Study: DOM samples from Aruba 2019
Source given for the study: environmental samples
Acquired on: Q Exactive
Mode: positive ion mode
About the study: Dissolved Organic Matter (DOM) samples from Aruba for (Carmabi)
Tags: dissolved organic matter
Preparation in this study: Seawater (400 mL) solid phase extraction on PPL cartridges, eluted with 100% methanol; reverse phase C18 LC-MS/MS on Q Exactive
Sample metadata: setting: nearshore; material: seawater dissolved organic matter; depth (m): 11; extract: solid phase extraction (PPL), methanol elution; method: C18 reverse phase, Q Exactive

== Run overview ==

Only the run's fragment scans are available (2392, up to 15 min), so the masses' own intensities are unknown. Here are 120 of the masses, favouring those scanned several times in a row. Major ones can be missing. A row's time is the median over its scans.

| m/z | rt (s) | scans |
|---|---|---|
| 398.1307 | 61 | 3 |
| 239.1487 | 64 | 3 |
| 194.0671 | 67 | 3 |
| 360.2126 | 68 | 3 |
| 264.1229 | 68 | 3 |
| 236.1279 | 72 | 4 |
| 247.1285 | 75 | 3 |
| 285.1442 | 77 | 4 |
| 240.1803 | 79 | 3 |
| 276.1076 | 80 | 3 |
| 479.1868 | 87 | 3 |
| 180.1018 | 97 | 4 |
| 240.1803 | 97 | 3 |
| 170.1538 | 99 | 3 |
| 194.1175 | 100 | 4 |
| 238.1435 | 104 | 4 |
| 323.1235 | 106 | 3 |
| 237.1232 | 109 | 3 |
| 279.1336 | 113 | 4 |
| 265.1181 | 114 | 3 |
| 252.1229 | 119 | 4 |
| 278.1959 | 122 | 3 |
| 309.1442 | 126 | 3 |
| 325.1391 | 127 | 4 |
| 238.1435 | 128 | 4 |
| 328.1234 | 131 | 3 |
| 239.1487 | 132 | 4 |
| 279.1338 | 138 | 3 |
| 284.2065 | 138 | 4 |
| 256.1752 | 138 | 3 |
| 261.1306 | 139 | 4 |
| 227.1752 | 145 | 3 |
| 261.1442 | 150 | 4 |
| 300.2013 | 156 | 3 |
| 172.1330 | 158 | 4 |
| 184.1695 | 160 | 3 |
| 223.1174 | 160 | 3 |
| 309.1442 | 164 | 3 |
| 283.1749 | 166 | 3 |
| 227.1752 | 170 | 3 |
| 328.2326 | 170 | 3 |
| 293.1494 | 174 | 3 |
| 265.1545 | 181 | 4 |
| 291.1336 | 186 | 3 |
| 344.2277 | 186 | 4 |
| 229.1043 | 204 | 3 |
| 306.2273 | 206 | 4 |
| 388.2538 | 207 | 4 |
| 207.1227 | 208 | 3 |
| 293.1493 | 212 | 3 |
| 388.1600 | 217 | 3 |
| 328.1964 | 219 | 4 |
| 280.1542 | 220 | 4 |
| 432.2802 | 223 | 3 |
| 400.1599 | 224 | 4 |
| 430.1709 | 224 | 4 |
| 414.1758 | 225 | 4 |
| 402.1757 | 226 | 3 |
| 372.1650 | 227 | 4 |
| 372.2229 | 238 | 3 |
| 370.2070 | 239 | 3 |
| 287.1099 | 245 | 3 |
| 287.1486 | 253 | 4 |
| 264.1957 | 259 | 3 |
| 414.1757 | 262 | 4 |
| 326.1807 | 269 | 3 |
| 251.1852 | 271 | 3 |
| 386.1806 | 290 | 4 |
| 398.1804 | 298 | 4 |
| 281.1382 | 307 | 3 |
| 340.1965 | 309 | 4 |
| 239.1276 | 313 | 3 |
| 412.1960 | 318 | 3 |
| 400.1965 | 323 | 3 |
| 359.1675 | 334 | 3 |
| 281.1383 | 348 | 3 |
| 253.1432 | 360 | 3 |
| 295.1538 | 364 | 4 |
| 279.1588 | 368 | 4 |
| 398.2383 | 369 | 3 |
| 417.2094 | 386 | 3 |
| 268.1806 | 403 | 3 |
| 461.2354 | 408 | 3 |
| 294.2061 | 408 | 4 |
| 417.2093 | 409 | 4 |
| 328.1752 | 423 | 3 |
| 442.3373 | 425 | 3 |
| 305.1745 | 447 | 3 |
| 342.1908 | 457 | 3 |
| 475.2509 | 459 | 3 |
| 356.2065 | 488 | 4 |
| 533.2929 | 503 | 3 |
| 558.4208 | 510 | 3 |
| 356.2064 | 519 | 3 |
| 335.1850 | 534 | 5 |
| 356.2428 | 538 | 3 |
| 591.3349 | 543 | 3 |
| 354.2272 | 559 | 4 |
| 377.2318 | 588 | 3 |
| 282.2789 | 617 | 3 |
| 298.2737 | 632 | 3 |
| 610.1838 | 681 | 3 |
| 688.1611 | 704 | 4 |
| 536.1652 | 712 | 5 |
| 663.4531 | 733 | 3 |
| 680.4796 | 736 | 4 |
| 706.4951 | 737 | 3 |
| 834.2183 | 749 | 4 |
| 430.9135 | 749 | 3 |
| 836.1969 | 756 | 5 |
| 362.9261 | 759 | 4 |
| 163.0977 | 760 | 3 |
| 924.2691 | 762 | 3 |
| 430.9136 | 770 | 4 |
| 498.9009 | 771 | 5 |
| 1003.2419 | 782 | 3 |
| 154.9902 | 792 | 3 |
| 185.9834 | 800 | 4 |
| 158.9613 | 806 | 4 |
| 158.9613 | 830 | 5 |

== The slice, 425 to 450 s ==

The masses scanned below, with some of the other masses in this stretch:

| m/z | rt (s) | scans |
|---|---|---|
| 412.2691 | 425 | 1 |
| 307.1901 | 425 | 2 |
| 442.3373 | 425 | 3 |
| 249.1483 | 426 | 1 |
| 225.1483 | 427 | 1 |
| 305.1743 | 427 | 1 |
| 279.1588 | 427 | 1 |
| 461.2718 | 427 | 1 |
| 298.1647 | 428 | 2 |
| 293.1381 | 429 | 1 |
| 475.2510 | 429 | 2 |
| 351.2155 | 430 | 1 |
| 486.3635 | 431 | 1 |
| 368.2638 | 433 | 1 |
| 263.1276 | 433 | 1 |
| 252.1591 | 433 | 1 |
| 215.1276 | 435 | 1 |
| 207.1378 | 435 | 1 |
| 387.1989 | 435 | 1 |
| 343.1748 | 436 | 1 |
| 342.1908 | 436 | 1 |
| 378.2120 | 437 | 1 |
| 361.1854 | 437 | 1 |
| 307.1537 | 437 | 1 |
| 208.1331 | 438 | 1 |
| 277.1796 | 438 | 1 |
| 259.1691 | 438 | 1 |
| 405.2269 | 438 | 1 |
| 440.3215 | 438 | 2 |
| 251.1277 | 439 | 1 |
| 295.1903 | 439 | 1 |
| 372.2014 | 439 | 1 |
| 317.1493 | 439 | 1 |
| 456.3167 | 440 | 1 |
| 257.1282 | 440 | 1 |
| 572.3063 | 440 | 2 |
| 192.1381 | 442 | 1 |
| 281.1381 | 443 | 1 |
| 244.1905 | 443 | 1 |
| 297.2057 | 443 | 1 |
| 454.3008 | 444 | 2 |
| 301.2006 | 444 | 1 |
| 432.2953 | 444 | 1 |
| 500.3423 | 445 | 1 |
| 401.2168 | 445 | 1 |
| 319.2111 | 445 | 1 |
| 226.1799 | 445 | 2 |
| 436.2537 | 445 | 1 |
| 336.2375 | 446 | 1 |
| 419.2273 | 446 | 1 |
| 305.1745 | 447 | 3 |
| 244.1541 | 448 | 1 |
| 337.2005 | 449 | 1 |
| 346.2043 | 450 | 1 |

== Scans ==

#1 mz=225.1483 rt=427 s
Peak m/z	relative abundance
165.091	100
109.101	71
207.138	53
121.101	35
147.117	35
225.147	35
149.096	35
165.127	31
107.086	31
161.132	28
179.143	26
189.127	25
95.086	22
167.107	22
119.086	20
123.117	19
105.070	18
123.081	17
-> Likely formula C13H20O3 ([M+H]+, ion C13H21O3+).
Peak assignments:
- 95.086 C7H11+
- 105.070 C8H9+
- 107.086 C8H11+
- 109.101 C8H13+
- 119.086 C9H11+
- 121.101 C9H13+
- 123.081 C8H11O+
- 123.117 C9H15+
- 147.117 C11H15+ (loss of C2H6O3)
- 149.096 C10H13O+ (loss of C3H8O2)
- 161.132 C12H17+ (loss of CH2O2 + H2O)
- 165.091 C10H13O2+ (loss of C3H8O)
- 165.127 C11H17O+ (loss of C2H4O2)
- 167.107 C10H15O2+ (loss of C3H6O)
- 179.143 C12H19O+ (loss of CH2O2)
- 189.127 C13H17O+ (loss of 2 H2O)
- 207.138 C13H19O2+ (loss of H2O)
- 225.147 precursor

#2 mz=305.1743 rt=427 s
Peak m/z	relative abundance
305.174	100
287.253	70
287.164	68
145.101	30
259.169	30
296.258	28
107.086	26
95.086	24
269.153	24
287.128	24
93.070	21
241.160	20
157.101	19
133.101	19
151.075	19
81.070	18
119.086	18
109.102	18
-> Composition C18H25O4+; not identified further.
Peak assignments:
- 81.070 C6H9+
- 93.070 C7H9+
- 95.086 C7H11+
- 107.086 C8H11+
- 109.102 C8H13+
- 119.086 C9H11+
- 133.101 C10H13+
- 145.101 C11H13+
- 151.075 C9H11O2+
- 157.101 C12H13+
- 259.169 C17H23O2+ (loss of CH2O2)
- 269.153 C18H21O2+ (loss of 2 H2O)
- 287.164 C18H23O3+ (loss of H2O)
- 305.174 precursor

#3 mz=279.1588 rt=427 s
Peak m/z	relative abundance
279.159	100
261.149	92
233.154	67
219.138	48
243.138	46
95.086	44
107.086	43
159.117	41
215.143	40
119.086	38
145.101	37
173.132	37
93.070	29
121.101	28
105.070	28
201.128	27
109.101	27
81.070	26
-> Likely formula C16H22O4 ([M+H]+, ion C16H23O4+).
Peak assignments:
- 81.070 C6H9+
- 93.070 C7H9+
- 95.086 C7H11+
- 105.070 C8H9+
- 107.086 C8H11+
- 109.101 C8H13+
- 119.086 C9H11+
- 121.101 C9H13+
- 145.101 C11H13+
- 159.117 C12H15+
- 173.132 C13H17+
- 201.128 C14H17O+ (loss of C2H6O3)
- 215.143 C15H19O+ (loss of CH2O2 + H2O)
- 219.138 C14H19O2+ (loss of C2H4O2)
- 233.154 C15H21O2+ (loss of CH2O2)
- 243.138 C16H19O2+ (loss of 2 H2O)
- 261.149 C16H21O3+ (loss of H2O)
- 279.159 precursor

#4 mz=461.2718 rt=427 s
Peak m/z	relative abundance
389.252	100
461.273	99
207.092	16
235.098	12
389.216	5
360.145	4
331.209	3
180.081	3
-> Likely formula C21H42O9 ([M+Na]+, ion C21H42NaO9+). This ion alone may not settle the call.
Peak assignments:
- 235.098 C13H15O4+
- 389.216 C17H34NaO8+ (loss of C4H8O)
- 389.252 C18H38NaO7+ (loss of C3H4O2)
- 461.273 precursor

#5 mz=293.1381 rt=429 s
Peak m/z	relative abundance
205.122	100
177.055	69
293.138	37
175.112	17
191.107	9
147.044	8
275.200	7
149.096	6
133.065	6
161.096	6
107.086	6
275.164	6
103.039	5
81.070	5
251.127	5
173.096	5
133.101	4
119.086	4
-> Composition C16H21O5+; not identified further.
Peak assignments:
- 81.070 C6H9+
- 103.039 C4H7O3+
- 107.086 C8H11+
- 119.086 C9H11+
- 133.065 C9H9O+
- 133.101 C10H13+
- 147.044 C9H7O2+
- 149.096 C10H13O+
- 161.096 C11H13O+
- 173.096 C12H13O+
- 175.112 C12H15O+
- 177.055 C10H9O3+
- 191.107 C12H15O2+
- 205.122 C13H17O2+ (loss of C3H4O3)
- 251.127 C14H19O4+ (loss of C2H2O)
- 293.138 precursor

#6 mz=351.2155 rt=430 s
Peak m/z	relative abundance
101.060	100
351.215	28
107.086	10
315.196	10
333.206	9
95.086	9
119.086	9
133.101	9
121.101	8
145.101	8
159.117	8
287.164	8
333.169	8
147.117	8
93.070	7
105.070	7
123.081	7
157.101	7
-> Composition C20H31O5+; not identified further.
Peak assignments:
- 93.070 C7H9+
- 95.086 C7H11+
- 101.060 C5H9O2+
- 105.070 C8H9+
- 107.086 C8H11+
- 119.086 C9H11+
- 121.101 C9H13+
- 123.081 C8H11O+
- 133.101 C10H13+
- 145.101 C11H13+
- 147.117 C11H15+
- 157.101 C12H13+
- 159.117 C12H15+
- 287.164 C18H23O3+
- 315.196 C20H27O3+ (loss of 2 H2O)
- 333.206 C20H29O4+ (loss of H2O)
- 351.215 precursor

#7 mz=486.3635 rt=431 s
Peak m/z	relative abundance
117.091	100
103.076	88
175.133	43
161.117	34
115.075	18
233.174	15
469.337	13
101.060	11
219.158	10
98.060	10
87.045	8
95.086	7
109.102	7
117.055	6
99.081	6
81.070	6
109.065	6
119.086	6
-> Likely formula C23H48O9 ([M+NH4]+, ion C23H52NO9+).
Peak assignments:
- 81.070 C6H9+
- 87.045 C4H7O2+
- 95.086 C7H11+
- 99.081 C6H11O+
- 101.060 C5H9O2+
- 103.076 C5H11O2+
- 109.065 C7H9O+
- 109.102 C8H13+
- 115.075 C6H11O2+
- 117.055 C5H9O3+
- 117.091 C6H13O2+
- 119.086 C9H11+
- 161.117 C8H17O3+
- 175.133 C9H19O3+
- 219.158 C11H23O4+
- 233.174 C12H25O4+
- 469.337 C23H49O9+ (loss of NH3)

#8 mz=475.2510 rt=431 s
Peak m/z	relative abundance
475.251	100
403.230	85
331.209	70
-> Likely formula C21H40O10 ([M+Na]+, ion C21H40NaO10+).
Peak assignments:
- 331.209 C15H32NaO6+
- 403.230 C18H36NaO8+ (loss of C3H4O2)
- 475.251 precursor

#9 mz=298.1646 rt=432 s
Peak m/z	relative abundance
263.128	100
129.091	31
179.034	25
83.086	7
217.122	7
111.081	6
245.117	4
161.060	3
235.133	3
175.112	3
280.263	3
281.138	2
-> Likely formula C15H20O5 ([M+NH4]+, ion C15H24NO5+).
Peak assignments:
- 83.086 C6H11+
- 111.081 C7H11O+
- 129.091 C7H13O2+
- 217.122 C14H17O2+
- 245.117 C15H17O3+ (loss of 2 H2O + NH3)
- 263.128 C15H19O4+ (loss of H2O + NH3)

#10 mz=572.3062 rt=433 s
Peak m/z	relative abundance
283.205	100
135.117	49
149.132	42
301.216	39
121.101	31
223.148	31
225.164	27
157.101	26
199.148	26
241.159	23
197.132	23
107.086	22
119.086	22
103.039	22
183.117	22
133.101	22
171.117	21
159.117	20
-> Likely formula C28H42O11 ([M+NH4]+, ion C28H46NO11+).
Peak assignments:
- 103.039 C4H7O3+
- 107.086 C8H11+
- 119.086 C9H11+
- 121.101 C9H13+
- 133.101 C10H13+
- 135.117 C10H15+
- 149.132 C11H17+
- 157.101 C12H13+
- 159.117 C12H15+
- 171.117 C13H15+
- 183.117 C14H15+
- 197.132 C15H17+
- 199.148 C15H19+
- 223.148 C17H19+
- 225.164 C17H21+
- 241.159 C17H21O+
- 283.205 C20H27O+
- 301.216 C20H29O2+

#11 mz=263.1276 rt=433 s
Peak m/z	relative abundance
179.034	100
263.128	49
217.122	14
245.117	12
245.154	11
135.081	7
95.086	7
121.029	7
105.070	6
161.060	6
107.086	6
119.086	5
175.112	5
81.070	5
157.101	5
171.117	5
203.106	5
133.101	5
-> Appears at about the same time as scan 9, and the two masses fit one molecule, C15H20O5, as [M+NH4]+ there and [M+H-H2O]+ here. The ion is then C15H19O4+.
Peak assignments:
- 81.070 C6H9+
- 95.086 C7H11+
- 105.070 C8H9+
- 107.086 C8H11+
- 119.086 C9H11+
- 121.029 C7H5O2+
- 133.101 C10H13+
- 135.081 C9H11O+
- 157.101 C12H13+
- 161.060 C10H9O2+
- 171.117 C13H15+ (loss of C2H4O4)
- 175.112 C12H15O+ (loss of C3H4O3)
- 179.034 C9H7O4+ (loss of C6H12)
- 203.106 C13H15O2+ (loss of C2H4O2)
- 217.122 C14H17O2+ (loss of CH2O2)
- 245.117 C15H17O3+ (loss of H2O)
- 263.128 precursor

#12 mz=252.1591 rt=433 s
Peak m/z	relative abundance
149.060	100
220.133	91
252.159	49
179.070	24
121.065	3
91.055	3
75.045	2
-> Likely formula C14H21NO3 ([M+H]+, ion C14H22NO3+).
Peak assignments:
- 149.060 C9H9O2+
- 179.070 C10H11O3+ (loss of C4H11N)
- 220.133 C13H18NO2+ (loss of CH4O)
- 252.159 precursor
Candidates for C14H21NO3 [M+H]+, with the chance of each:
- CCN(CC)C(=O)c1cccc(C(OC)OC)c1 (in silico) (14%)
- N,N-diethyl-4-methoxy-3-(methoxymethyl)benzamide, CCN(CC)C(=O)c1ccc(OC)c(COC)c1 (4%)
- something else (82%)

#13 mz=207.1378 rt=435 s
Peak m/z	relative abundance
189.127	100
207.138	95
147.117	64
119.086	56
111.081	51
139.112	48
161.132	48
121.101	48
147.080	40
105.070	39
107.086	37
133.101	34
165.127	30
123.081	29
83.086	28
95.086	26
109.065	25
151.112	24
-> Likely formula C13H18O2 ([M+H]+, ion C13H19O2+).
Peak assignments:
- 83.086 C6H11+
- 95.086 C7H11+
- 105.070 C8H9+
- 107.086 C8H11+
- 109.065 C7H9O+ (loss of C6H10O)
- 111.081 C7H11O+ (loss of C6H8O)
- 119.086 C9H11+ (loss of C4H8O2)
- 121.101 C9H13+ (loss of C4H6O2)
- 123.081 C8H11O+ (loss of C5H8O)
- 133.101 C10H13+ (loss of C3H6O2)
- 139.112 C9H15O+ (loss of C4H4O)
- 147.080 C10H11O+ (loss of C3H8O)
- 147.117 C11H15+ (loss of C2H4O2)
- 151.112 C10H15O+ (loss of C3H4O)
- 161.132 C12H17+ (loss of CH2O2)
- 165.127 C11H17O+ (loss of C2H2O)
- 189.127 C13H17O+ (loss of H2O)
- 207.138 precursor
Candidates for C13H18O2 [M+H]+, with the chance of each:
- CC1=CCC2(O1)C(C)=CC(=O)CC2(C)C (5%)
- 4-Oxo-b-ionone, CC(=O)C=CC1=C(C)C(=O)CCC1(C)C (5%)
- 3,5,5-trimethyl-4-[(E)-3-oxobut-1-enyl]cyclohex-2-en-1-one, CC(=O)C=CC1C(C)=CC(=O)CC1(C)C (5%)
- C=C1C=CCC(C)(C)C1(O)C=CC(C)=O (3%)
- something else (82%)

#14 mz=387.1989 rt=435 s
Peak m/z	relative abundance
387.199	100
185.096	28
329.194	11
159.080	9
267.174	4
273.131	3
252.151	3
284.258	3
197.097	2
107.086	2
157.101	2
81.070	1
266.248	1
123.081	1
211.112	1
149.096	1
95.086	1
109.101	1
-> Best ion formula, uncertain: C17H32NaO8+. This ion alone may not settle the call.
Peak assignments:
- 81.070 C6H9+
- 107.086 C8H11+
- 123.081 C8H11O+
- 149.096 C10H13O+
- 157.101 C12H13+
- 159.080 C11H11O+
- 185.096 C13H13O+
- 197.097 C14H13O+
- 211.112 C15H15O+
- 273.131 C11H22NaO6+
- 329.194 C15H30NaO6+ (loss of C2H2O2)
- 387.199 precursor

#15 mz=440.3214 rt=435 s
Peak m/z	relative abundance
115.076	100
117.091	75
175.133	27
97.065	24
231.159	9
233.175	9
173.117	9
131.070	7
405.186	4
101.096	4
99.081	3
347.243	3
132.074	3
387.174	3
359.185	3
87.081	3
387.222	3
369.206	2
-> Likely formula C21H42O8 ([M+NH4]+, ion C21H46NO8+).
Peak assignments:
- 97.065 C6H9O+
- 115.076 C6H11O2+
- 117.091 C6H13O2+
- 131.070 C6H11O3+
- 173.117 C9H17O3+
- 175.133 C9H19O3+
- 231.159 C12H23O4+
- 233.175 C12H25O4+

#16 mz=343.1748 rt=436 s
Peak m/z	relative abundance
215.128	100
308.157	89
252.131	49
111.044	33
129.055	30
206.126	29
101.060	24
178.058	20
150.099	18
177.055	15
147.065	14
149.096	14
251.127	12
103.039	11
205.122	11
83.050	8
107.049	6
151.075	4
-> Best ion formula, uncertain: C17H27O7+.
Peak assignments:
- 83.050 C5H7O+
- 101.060 C5H9O2+
- 103.039 C4H7O3+
- 107.049 C7H7O+
- 111.044 C6H7O2+
- 129.055 C6H9O3+
- 147.065 C6H11O4+
- 149.096 C10H13O+
- 177.055 C10H9O3+
- 205.122 C13H17O2+
- 215.128 C11H19O4+
- 251.127 C14H19O4+ (loss of C3H8O3)

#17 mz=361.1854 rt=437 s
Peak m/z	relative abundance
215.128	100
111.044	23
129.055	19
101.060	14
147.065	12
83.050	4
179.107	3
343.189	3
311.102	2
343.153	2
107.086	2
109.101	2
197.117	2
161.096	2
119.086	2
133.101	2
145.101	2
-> Likely formula C17H28O8 ([M+H]+, ion C17H29O8+). Likely class: Carboxylic acids and derivatives.
Peak assignments:
- 83.050 C5H7O+
- 101.060 C5H9O2+
- 111.044 C6H7O2+
- 129.055 C6H9O3+
- 147.065 C6H11O4+
- 215.128 C11H19O4+
Candidates for C17H28O8 [M+H]+, with the chance of each:
- CC(C)(COC(=O)CCCCC(=O)O)COC(=O)CCCCC(=O)O (46%)
- 6-[5-(5-carboxypentanoyloxy)pentoxy]-6-oxohexanoic acid, O=C(O)CCCCC(=O)OCCCCCOC(=O)CCCCC(=O)O (10%)
- 6-[3-(5-carboxypentanoyloxy)pentoxy]-6-oxohexanoic acid, CCC(CCOC(=O)CCCCC(=O)O)OC(=O)CCCCC(=O)O (9%)
- 6-[2-(5-carboxypentanoyloxy)pentoxy]-6-oxohexanoic acid, CCCC(COC(=O)CCCCC(=O)O)OC(=O)CCCCC(=O)O (5%)
- 6-[4-(5-carboxypentanoyloxy)pentoxy]-6-oxohexanoic acid, CC(CCCOC(=O)CCCCC(=O)O)OC(=O)CCCCC(=O)O (4%)
- something else (26%)

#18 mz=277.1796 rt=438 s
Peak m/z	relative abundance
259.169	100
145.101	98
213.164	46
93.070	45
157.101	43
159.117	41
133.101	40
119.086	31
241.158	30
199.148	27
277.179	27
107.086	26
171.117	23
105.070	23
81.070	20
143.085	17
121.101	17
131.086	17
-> Composition C17H25O3+; not identified further.
Peak assignments:
- 81.070 C6H9+
- 93.070 C7H9+
- 105.070 C8H9+
- 107.086 C8H11+
- 119.086 C9H11+
- 121.101 C9H13+
- 131.086 C10H11+
- 133.101 C10H13+
- 143.085 C11H11+
- 145.101 C11H13+
- 157.101 C12H13+
- 159.117 C12H15+
- 171.117 C13H15+
- 199.148 C15H19+ (loss of C2H6O3)
- 213.164 C16H21+ (loss of CH2O2 + H2O)
- 241.158 C17H21O+ (loss of 2 H2O)
- 259.169 C17H23O2+ (loss of H2O)
- 277.179 precursor

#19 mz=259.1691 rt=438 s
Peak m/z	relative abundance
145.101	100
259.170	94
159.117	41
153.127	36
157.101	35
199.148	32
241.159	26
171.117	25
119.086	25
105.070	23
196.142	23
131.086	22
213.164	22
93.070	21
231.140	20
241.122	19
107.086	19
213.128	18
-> Composition C17H23O2+; not identified further.
Peak assignments:
- 93.070 C7H9+
- 105.070 C8H9+
- 107.086 C8H11+
- 119.086 C9H11+
- 131.086 C10H11+
- 145.101 C11H13+
- 153.127 C10H17O+
- 157.101 C12H13+
- 159.117 C12H15+
- 171.117 C13H15+ (loss of C4H8O2)
- 199.148 C15H19+ (loss of C2H4O2)
- 213.128 C15H17O+ (loss of C2H6O)
- 213.164 C16H21+ (loss of CH2O2)
- 241.159 C17H21O+ (loss of H2O)
- 259.170 precursor

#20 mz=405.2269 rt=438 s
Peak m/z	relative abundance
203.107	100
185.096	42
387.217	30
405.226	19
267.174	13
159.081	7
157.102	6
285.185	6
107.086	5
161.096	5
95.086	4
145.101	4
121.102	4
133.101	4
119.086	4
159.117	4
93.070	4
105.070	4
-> Composition C23H33O6+; not identified further.
Peak assignments:
- 95.086 C7H11+
- 107.086 C8H11+
- 119.086 C9H11+
- 121.102 C9H13+
- 133.101 C10H13+
- 145.101 C11H13+
- 157.102 C12H13+
- 159.081 C11H11O+
- 159.117 C12H15+
- 161.096 C11H13O+
- 185.096 C13H13O+
- 203.107 C13H15O2+
- 267.174 C19H23O+
- 285.185 C19H25O2+
- 387.217 C23H31O5+ (loss of H2O)
- 405.226 precursor

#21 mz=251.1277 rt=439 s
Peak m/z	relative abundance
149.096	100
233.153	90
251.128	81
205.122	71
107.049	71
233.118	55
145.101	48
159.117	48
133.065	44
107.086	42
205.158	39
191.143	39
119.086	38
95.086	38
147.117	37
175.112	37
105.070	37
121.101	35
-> Composition C14H19O4+; not identified further.
Peak assignments:
- 95.086 C7H11+
- 105.070 C8H9+
- 107.049 C7H7O+
- 107.086 C8H11+
- 119.086 C9H11+
- 121.101 C9H13+
- 133.065 C9H9O+
- 145.101 C11H13+
- 147.117 C11H15+
- 149.096 C10H13O+
- 159.117 C12H15+ (loss of C2H4O4)
- 175.112 C12H15O+ (loss of C2H4O3)
- 205.122 C13H17O2+ (loss of CH2O2)
- 233.118 C14H17O3+ (loss of H2O)
- 251.128 precursor

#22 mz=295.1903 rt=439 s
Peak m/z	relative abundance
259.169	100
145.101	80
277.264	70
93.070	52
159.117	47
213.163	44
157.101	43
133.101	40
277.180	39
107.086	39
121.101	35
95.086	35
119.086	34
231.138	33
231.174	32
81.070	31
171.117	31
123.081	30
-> Composition C17H27O4+; not identified further.
Peak assignments:
- 81.070 C6H9+
- 93.070 C7H9+
- 95.086 C7H11+
- 107.086 C8H11+
- 119.086 C9H11+
- 121.101 C9H13+
- 123.081 C8H11O+
- 133.101 C10H13+
- 145.101 C11H13+
- 157.101 C12H13+
- 159.117 C12H15+
- 213.163 C16H21+
- 231.138 C15H19O2+
- 231.174 C16H23O+ (loss of CH2O2 + H2O)
- 259.169 C17H23O2+ (loss of 2 H2O)
- 277.180 C17H25O3+ (loss of H2O)

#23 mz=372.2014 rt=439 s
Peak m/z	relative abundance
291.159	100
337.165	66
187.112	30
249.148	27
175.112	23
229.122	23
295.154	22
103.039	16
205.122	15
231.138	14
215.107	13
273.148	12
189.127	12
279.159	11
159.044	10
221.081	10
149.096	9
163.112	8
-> Likely formula C18H26O7 ([M+NH4]+, ion C18H30NO7+).
Peak assignments:
- 103.039 C4H7O3+
- 149.096 C10H13O+
- 159.044 C10H7O2+
- 163.112 C11H15O+
- 175.112 C12H15O+
- 187.112 C13H15O+
- 189.127 C13H17O+
- 205.122 C13H17O2+
- 229.122 C15H17O2+
- 231.138 C15H19O2+
- 249.148 C15H21O3+
- 273.148 C17H21O3+
- 279.159 C16H23O4+ (loss of C2H7NO3)
- 291.159 C17H23O4+
- 295.154 C16H23O5+ (loss of C2H7NO2)
- 337.165 C18H25O6+ (loss of H2O + NH3)

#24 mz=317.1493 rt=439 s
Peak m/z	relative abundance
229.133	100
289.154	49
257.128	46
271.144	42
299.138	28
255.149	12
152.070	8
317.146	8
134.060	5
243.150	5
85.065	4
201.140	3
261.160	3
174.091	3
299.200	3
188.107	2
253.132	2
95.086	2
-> Likely formula C17H20N2O4 ([M+H]+, ion C17H21N2O4+).
Peak assignments:
- 85.065 C5H9O+
- 134.060 C8H8NO+
- 152.070 C8H10NO2+
- 229.133 C14H17N2O+ (loss of C3H4O3)
- 243.150 C15H19N2O+ (loss of C2H2O3)
- 255.149 C16H19N2O+ (loss of CH2O3)
- 257.128 C15H17N2O2+ (loss of C2H4O2)
- 271.144 C16H19N2O2+ (loss of CH2O2)
- 289.154 C16H21N2O3+ (loss of CO)
Candidates for C17H20N2O4 [M+H]+, with the chance of each:
- CCC1=C(C)C(=O)NC1=Cc1[nH]c(C=O)c(CCC(=O)O)c1C (in silico) (11%)
- CCC1=C(C)C(=Cc2[nH]c(C=O)c(CCC(=O)O)c2C)NC1=O (in silico) (5%)
- something else (84%)

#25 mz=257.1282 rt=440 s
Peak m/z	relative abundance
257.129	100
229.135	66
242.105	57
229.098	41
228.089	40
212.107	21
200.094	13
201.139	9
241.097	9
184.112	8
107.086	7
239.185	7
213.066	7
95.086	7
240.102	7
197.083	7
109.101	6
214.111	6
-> Composition C15H17N2O2+; not identified further. Possibly formed in the source.
Peak assignments:
- 95.086 C7H11+
- 107.086 C8H11+
- 109.101 C8H13+
- 184.112 C13H14N+ (loss of C2H3NO2)
- 200.094 C12H12N2O+•
- 201.139 C13H17N2+ (loss of C2O2)
- 212.107 C14H14NO+ (loss of CH3NO)
- 213.066 C12H9N2O2+ (loss of C3H8)
- 228.089 C13H12N2O2+•
- 229.098 C13H13N2O2+ (loss of C2H4)
- 229.135 C14H17N2O+ (loss of CO)
- 240.102 C15H14NO2+ (loss of NH3)
- 241.097 C14H13N2O2+ (loss of CH4)
- 242.105 C14H14N2O2+•
- 257.129 precursor

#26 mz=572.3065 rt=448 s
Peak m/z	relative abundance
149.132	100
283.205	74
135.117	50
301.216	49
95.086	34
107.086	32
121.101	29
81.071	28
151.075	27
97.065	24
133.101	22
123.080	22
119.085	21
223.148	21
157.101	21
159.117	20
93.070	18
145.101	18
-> Likely formula C28H42O11 ([M+NH4]+, ion C28H46NO11+).
Peak assignments:
- 81.071 C6H9+
- 93.070 C7H9+
- 95.086 C7H11+
- 97.065 C6H9O+
- 107.086 C8H11+
- 119.085 C9H11+
- 121.101 C9H13+
- 123.080 C8H11O+
- 133.101 C10H13+
- 135.117 C10H15+
- 145.101 C11H13+
- 149.132 C11H17+
- 151.075 C9H11O2+
- 157.101 C12H13+
- 159.117 C12H15+
- 223.148 C17H19+
- 283.205 C20H27O+
- 301.216 C20H29O2+

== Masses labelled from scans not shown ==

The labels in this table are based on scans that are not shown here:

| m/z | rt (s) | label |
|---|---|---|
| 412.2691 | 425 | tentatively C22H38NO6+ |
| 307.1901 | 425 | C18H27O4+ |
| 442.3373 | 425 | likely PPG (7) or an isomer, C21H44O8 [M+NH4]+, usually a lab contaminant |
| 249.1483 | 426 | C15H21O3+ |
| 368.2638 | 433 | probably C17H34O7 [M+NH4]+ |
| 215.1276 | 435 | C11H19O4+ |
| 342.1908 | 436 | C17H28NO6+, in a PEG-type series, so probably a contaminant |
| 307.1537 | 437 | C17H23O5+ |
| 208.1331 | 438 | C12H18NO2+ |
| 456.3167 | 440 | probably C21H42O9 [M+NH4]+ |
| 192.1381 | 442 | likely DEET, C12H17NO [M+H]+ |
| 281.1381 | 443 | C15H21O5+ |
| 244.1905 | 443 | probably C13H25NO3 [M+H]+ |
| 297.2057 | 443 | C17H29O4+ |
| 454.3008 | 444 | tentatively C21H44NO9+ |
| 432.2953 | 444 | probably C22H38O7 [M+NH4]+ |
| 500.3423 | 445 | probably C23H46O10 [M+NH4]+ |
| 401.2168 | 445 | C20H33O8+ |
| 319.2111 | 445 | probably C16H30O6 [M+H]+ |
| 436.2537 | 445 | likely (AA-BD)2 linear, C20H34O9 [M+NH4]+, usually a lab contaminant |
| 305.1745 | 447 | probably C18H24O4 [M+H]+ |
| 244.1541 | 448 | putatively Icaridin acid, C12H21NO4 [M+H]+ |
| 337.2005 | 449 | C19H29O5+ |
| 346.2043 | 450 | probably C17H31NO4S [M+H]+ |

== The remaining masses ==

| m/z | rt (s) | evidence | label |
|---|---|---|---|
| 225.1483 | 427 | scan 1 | probably C13H20O3 [M+H]+ |
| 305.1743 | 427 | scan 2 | C18H25O4+ |
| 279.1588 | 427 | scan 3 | probably C16H22O4 [M+H]+ |
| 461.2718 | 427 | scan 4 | probably C21H42O9 [M+Na]+ |
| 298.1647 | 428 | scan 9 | probably C15H20O5 [M+NH4]+, in a PEG-type series, so probably a contaminant |
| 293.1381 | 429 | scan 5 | C16H21O5+ |
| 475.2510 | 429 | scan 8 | probably C21H40O10 [M+Na]+ |
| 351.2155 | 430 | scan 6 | C20H31O5+ |
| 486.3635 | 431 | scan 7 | probably C23H48O9 [M+NH4]+ |
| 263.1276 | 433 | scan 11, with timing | probably [M+H-H2O]+ of the molecule that gives 298.1647 (C15H20O5), in a PEG-type series, so probably a contaminant |
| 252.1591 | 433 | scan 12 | probably C14H21NO3 [M+H]+ |
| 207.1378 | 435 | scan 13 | probably C13H18O2 [M+H]+ |
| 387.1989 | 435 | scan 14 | tentatively C17H32NaO8+ |
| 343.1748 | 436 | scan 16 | tentatively C17H27O7+ |
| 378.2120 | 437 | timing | probably [M+NH4]+ of the molecule that gives 361.1854 (C17H28O8) |
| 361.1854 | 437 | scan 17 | probably C17H28O8 [M+H]+ |
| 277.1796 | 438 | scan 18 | C17H25O3+ |
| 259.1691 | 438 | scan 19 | C17H23O2+ |
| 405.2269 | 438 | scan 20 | C23H33O6+ |
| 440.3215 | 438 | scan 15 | probably C21H42O8 [M+NH4]+ |
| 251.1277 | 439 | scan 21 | C14H19O4+ |
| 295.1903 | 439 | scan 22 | C17H27O4+ |
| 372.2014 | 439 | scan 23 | probably C18H26O7 [M+NH4]+ |
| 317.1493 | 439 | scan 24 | probably C17H20N2O4 [M+H]+ |
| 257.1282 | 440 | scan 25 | C15H17N2O2+ |
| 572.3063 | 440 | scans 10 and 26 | probably C28H42O11 [M+NH4]+ |
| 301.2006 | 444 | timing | probably [M+H-H2O]+ of the molecule that gives 319.2111 (C16H30O6) |
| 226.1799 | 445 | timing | probably [M+H-H2O]+ of the molecule that gives 244.1905 (C13H25NO3) |
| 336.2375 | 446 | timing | probably [M+NH4]+ of the molecule that gives 319.2111 (C16H30O6) |
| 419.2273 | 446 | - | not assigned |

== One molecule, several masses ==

- At 428 s, 2 masses probably come from one molecule, C15H20O5, in a PEG-type series, so probably a contaminant: 298.1647 [M+NH4]+ and 263.1276 [M+H-H2O]+.
- At 437 s, 2 masses probably come from one molecule, C17H28O8: 361.1854 [M+H]+ and 378.2120 [M+NH4]+.
- At 443 s, 2 masses probably come from one molecule, C13H25NO3: 244.1905 [M+H]+ and 226.1799 [M+H-H2O]+.
- At 445 s, 3 masses probably come from one molecule, C16H30O6: 319.2111 [M+H]+, 336.2375 [M+NH4]+ and 301.2006 [M+H-H2O]+.